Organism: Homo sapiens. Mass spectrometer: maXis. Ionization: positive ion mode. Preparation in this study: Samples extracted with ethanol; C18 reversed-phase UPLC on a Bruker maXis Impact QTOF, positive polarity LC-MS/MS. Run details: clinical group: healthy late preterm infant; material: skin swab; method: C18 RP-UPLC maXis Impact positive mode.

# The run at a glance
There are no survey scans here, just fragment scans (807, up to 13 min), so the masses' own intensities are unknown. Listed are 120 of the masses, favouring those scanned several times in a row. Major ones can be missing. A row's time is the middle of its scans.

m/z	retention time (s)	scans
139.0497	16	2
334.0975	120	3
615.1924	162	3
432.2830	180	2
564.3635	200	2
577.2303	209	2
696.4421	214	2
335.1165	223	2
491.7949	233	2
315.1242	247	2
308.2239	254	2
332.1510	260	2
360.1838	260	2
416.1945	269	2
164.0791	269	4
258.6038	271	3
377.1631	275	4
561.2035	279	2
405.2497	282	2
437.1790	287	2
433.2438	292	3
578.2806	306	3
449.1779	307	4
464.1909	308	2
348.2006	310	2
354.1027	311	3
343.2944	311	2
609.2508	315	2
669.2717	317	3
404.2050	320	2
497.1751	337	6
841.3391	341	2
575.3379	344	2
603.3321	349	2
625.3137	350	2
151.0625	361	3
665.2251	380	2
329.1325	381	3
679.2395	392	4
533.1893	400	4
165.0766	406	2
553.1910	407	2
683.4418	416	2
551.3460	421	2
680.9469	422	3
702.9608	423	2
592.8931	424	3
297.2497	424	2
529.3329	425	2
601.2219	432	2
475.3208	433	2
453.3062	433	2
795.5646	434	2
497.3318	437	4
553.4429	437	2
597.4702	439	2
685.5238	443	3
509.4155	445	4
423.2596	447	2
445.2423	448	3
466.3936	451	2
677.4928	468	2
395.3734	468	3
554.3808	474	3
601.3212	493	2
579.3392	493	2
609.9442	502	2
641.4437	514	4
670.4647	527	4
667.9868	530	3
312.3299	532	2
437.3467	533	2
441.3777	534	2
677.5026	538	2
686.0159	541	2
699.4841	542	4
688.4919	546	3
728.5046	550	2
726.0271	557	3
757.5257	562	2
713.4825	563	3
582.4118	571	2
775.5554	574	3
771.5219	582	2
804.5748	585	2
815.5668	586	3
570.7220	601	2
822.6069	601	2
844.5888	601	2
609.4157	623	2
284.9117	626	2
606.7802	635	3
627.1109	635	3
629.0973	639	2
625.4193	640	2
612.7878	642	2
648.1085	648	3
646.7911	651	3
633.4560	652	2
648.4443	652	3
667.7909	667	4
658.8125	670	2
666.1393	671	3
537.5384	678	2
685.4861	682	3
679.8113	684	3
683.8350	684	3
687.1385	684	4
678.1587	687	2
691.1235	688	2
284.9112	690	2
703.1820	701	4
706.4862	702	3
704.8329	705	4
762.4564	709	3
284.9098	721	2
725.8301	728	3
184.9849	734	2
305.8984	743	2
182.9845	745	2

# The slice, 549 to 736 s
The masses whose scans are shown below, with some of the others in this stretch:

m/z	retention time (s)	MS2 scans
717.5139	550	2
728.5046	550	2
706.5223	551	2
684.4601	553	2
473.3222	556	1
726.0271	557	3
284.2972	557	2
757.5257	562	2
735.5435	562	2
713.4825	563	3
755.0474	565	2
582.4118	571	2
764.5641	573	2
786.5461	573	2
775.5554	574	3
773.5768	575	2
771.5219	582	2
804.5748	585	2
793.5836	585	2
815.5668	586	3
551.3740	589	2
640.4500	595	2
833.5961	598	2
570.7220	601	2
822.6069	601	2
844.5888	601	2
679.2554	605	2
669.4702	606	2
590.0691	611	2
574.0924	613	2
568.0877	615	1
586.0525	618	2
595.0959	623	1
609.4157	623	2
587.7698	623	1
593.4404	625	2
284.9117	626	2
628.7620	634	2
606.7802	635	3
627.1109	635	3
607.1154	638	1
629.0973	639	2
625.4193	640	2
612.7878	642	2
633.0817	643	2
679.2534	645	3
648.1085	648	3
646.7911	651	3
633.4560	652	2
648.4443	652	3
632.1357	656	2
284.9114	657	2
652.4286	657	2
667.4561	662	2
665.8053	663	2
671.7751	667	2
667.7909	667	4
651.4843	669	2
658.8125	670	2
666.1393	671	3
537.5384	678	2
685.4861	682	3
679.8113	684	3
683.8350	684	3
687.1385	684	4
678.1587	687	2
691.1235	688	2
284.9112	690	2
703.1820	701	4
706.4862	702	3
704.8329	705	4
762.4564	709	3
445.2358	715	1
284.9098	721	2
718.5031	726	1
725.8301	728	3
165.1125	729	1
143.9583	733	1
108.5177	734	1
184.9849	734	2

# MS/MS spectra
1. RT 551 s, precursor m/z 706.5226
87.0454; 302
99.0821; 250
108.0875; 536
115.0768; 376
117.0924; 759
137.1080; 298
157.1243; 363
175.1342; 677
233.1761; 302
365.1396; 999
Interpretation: Best ion formula, uncertain: C41H73NO6P+. This ion alone may not settle the call.
Peaks: 175.1342 C9H19O3+; 157.1243 C9H17O2+; 117.0924 C6H13O2+; 115.0768 C6H11O2+; 99.0821 C6H11O+; 87.0454 C4H7O2+

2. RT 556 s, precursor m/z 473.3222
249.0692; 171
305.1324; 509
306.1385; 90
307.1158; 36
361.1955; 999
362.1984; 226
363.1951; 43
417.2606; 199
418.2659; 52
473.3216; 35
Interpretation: Ion C29H46O3P+, likely [M+H]+ of C29H45O3P; structure open. Likely class: Benzene and substituted derivatives. A better scan would help confirm this.
Peaks: 473.3216 C29H46O3P+ precursor; 417.2606 C25H38O3P+; 361.1955 C21H30O3P+; 305.1324 C17H22O3P+
Possible structures for C29H45O3P [M+H]+ (probability): CC(C)(C)c1ccc(OP(C)(=O)Oc2ccc(C(C)(C)C)cc2C(C)(C)C)c(C(C)(C)C)c1 0.20; bis(2,4-ditert-butylphenyl) methyl phosphite, COP(Oc1ccc(C(C)(C)C)cc1C(C)(C)C)Oc1ccc(C(C)(C)C)cc1C(C)(C)C 0.11; Cc1cc(C(C)(C)C)c(OP(O)Oc2ccc(C(C)(C)C)cc2C(C)(C)C)c(C(C)(C)C)c1 0.09; none of these 0.60

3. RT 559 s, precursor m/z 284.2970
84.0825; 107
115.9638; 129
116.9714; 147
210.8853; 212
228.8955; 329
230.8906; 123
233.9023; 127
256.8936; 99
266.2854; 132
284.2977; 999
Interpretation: Ion C18H38NO+, likely [M+H]+ of C18H37NO; structure open.

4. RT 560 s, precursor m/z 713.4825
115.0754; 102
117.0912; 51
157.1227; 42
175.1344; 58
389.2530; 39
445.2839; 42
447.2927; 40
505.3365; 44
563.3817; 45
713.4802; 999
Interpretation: Tentative formulas, best first: C39H69O11+, score 0.29.

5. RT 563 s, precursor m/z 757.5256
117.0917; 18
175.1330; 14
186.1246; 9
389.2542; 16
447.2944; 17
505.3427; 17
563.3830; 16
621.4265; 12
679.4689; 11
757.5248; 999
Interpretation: Best ion formula, uncertain: C42H75N2NaO6P+. This ion alone may not settle the call.
Peaks: 757.5248 C42H75N2NaO6P+ precursor; 186.1246 C11H17NNa+; 175.1330 C9H19O3+; 117.0917 C6H13O2+

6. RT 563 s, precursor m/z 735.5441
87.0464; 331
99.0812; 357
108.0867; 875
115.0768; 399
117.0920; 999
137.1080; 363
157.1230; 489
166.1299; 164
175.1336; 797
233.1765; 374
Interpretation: Best ion formula, uncertain: C42H76N2O6P+. A better scan would help confirm this.
Peaks: 175.1336 C9H19O3+; 157.1230 C9H17O2+; 117.0920 C6H13O2+; 115.0768 C6H11O2+; 99.0812 C6H11O+

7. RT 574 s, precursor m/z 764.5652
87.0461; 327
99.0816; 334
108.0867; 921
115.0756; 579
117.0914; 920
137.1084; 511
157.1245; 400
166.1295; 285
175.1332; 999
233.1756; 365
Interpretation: Tentatively the lipid PC O-36:6 (C44H78NO7P, [M+H]+). A better scan would help confirm this.
Peaks: 233.1756 C12H25O4+; 175.1332 C9H19O3+; 157.1245 C9H17O2+; 117.0914 C6H13O2+; 115.0756 C6H11O2+; 99.0816 C6H11O+

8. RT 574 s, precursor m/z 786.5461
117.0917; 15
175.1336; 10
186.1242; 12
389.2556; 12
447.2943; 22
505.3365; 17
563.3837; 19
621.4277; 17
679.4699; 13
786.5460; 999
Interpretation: Comes out with scan 7, and the two masses fit one molecule, C44H78NO7P, as [M+H]+ there and [M+Na]+ here. That would make the ion C44H78NNaO7P+.
Peaks: 786.5460 C44H78NNaO7P+ precursor; 186.1242 C11H17NNa+; 175.1336 C9H19O3+; 117.0917 C6H13O2+

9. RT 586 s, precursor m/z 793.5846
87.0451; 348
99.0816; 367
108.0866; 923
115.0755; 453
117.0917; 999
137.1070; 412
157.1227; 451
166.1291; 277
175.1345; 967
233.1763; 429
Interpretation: By mass alone: 87.0451 C4H7O2+.

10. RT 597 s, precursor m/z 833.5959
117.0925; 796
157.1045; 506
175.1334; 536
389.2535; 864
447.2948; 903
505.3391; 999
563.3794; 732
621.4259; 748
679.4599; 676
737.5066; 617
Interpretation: Unassigned.

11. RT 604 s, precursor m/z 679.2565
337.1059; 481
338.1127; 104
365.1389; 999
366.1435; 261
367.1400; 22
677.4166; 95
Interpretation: Tentative formulas, best first: C33H43O15+, score 0.20.

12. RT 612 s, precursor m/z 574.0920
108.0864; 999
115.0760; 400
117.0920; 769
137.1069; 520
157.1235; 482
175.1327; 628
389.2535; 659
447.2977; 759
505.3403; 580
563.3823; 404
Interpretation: Not annotated.

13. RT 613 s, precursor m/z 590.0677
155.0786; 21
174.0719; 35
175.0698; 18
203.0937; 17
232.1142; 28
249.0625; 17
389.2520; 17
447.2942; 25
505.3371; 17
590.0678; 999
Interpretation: Unknown.

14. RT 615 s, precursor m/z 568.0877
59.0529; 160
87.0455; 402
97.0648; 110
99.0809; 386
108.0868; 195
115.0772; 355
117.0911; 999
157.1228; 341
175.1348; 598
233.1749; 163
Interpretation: By mass alone: 115.0772 C6H11O2+, 87.0455 C4H7O2+.

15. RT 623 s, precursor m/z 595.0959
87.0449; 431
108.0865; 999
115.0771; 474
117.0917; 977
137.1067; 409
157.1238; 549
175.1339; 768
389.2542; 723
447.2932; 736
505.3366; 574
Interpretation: By mass alone: 115.0771 C6H11O2+, 87.0449 C4H7O2+.

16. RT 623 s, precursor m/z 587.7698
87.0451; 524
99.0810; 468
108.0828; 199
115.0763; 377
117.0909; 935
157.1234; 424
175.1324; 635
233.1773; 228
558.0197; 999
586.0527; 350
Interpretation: By mass alone: 108.0828 C7H10N+, 87.0451 C4H7O2+.

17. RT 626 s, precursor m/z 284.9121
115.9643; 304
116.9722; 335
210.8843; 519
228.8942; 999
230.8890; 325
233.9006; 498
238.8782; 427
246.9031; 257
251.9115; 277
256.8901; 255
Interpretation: Likely inorganic or metal-containing ion.

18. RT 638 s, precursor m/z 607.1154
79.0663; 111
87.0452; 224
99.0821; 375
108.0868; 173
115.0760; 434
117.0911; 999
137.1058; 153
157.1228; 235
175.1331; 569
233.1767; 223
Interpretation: By mass alone: 87.0452 C4H7O2+.

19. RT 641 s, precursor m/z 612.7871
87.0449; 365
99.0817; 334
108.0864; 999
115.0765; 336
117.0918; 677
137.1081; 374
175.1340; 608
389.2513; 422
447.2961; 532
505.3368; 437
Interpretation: By mass alone: 137.1081 C8H13N2+, 87.0449 C4H7O2+.

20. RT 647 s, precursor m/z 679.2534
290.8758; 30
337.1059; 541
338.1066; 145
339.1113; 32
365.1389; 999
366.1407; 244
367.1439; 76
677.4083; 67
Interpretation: Tentative formulas, best first: C38H40NaO10+, score 0.08.

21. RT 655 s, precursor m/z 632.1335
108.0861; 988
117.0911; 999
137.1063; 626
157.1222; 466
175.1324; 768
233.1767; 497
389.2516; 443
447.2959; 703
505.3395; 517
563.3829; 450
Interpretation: Unknown.

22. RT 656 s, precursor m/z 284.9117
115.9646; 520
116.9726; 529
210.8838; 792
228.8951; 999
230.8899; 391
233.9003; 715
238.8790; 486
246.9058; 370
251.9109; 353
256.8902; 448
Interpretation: Likely inorganic or metal-containing ion.

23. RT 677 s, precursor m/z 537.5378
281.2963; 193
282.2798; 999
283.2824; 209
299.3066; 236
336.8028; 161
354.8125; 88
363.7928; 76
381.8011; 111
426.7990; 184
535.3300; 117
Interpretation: Tentatively N-[2-(hexadecanoylamino)ethyl]hexadecanamide, CCCCCCCCCCCCCCCC(=O)NCCNC(=O)CCCCCCCCCCCCCCC or a related isomer (C34H68N2O2, [M+H]+). Likely class: Fatty Acyls.
Peaks: 299.3066 C18H39N2O+; 282.2798 C18H36NO+; 281.2963 C18H37N2+

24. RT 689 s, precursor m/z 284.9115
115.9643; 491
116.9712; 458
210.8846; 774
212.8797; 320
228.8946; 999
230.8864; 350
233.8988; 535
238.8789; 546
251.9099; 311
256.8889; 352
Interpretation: Likely inorganic or metal-containing ion.

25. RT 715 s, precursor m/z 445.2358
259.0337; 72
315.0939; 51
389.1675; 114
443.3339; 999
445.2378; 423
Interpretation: Best ion formula, uncertain: C20H39NaO7P+. Some main peaks are unassigned, so the spectrum may be mixed.

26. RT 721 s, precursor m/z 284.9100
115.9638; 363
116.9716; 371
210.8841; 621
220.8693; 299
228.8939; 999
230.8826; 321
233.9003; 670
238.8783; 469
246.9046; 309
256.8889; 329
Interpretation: Likely inorganic or metal-containing ion.

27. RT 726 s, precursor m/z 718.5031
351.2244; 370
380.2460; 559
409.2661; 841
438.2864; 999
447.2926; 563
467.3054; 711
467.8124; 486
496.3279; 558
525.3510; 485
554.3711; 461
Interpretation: Tentative formulas, best first: C38H73NO9P+, score 0.19.

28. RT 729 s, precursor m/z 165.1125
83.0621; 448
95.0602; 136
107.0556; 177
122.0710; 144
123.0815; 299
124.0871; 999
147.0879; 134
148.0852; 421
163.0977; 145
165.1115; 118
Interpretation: Best ion formula, uncertain: C8H13N4+.
Peaks: 124.0871 C6H10N3+; 122.0710 C6H8N3+; 95.0602 C5H7N2+; 83.0621 C4H7N2+

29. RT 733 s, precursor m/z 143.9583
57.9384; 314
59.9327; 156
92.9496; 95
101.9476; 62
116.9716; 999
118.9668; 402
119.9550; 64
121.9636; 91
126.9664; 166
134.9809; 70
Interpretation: Likely inorganic or metal-containing ion.

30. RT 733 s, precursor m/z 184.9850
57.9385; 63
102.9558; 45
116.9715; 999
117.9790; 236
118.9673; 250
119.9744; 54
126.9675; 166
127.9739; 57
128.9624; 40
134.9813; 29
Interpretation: Likely inorganic or metal-containing ion.

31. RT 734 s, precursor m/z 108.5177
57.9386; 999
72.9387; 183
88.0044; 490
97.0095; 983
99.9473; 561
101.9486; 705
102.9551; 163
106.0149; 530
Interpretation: Likely inorganic or metal-containing ion. A better scan would help confirm this.

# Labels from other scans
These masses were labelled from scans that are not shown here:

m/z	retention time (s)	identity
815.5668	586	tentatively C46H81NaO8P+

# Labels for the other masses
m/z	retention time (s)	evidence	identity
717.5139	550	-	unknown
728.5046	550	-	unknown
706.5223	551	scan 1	tentatively C41H73NO6P+
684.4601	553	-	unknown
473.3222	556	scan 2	probably C29H45O3P [M+H]+
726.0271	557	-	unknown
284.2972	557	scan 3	probably C18H37NO [M+H]+
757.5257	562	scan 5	tentatively C42H75N2NaO6P+
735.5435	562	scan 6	tentatively C42H76N2O6P+
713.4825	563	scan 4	unknown
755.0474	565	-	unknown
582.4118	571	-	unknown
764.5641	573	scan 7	tentatively PC O-36:6, C44H78NO7P [M+H]+
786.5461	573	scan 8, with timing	probably [M+Na]+ of the molecule that gives 764.5641 (tentatively PC O-36:6)
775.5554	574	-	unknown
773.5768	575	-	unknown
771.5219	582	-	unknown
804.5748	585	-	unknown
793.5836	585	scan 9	unknown
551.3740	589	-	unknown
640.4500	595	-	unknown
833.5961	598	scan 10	unknown
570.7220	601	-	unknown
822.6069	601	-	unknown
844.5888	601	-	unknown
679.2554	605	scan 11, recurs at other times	unknown (perhaps background, or a peak's tail)
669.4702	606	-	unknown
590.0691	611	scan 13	unknown
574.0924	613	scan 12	unknown
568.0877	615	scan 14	unknown
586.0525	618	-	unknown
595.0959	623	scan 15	unknown
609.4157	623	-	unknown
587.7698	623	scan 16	unknown
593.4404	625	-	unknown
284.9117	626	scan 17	probably an inorganic or metal-containing ion
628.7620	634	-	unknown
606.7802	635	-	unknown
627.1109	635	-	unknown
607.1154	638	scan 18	unknown
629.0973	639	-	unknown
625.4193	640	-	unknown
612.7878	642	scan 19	unknown
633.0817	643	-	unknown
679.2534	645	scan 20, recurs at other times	unknown (perhaps background, or a peak's tail)
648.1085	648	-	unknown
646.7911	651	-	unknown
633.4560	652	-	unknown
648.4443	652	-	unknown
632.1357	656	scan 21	unknown
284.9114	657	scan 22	probably an inorganic or metal-containing ion
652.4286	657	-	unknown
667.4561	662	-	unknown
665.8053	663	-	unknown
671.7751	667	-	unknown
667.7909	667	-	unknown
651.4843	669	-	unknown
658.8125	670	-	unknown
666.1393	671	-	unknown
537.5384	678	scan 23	tentatively N-[2-(hexadecanoylamino)ethyl]hexadecanamide or an isomer, C34H68N2O2 [M+H]+, usually a lab contaminant
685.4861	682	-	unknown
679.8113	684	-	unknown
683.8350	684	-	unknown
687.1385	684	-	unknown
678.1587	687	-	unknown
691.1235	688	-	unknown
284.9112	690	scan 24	probably an inorganic or metal-containing ion
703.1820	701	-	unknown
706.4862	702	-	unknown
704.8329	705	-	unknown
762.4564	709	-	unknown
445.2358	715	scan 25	tentatively C20H39NaO7P+ (the spectrum may be mixed)
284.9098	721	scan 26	probably an inorganic or metal-containing ion
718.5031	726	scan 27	unknown
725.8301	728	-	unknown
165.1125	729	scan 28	tentatively C8H13N4+
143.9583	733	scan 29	probably an inorganic or metal-containing ion
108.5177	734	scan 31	probably an inorganic or metal-containing ion
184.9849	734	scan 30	probably an inorganic or metal-containing ion

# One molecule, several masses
- At 573 s, 2 masses probably come from one molecule, tentatively PC O-36:6 (C44H78NO7P): 764.5641 [M+H]+ and 786.5461 [M+Na]+.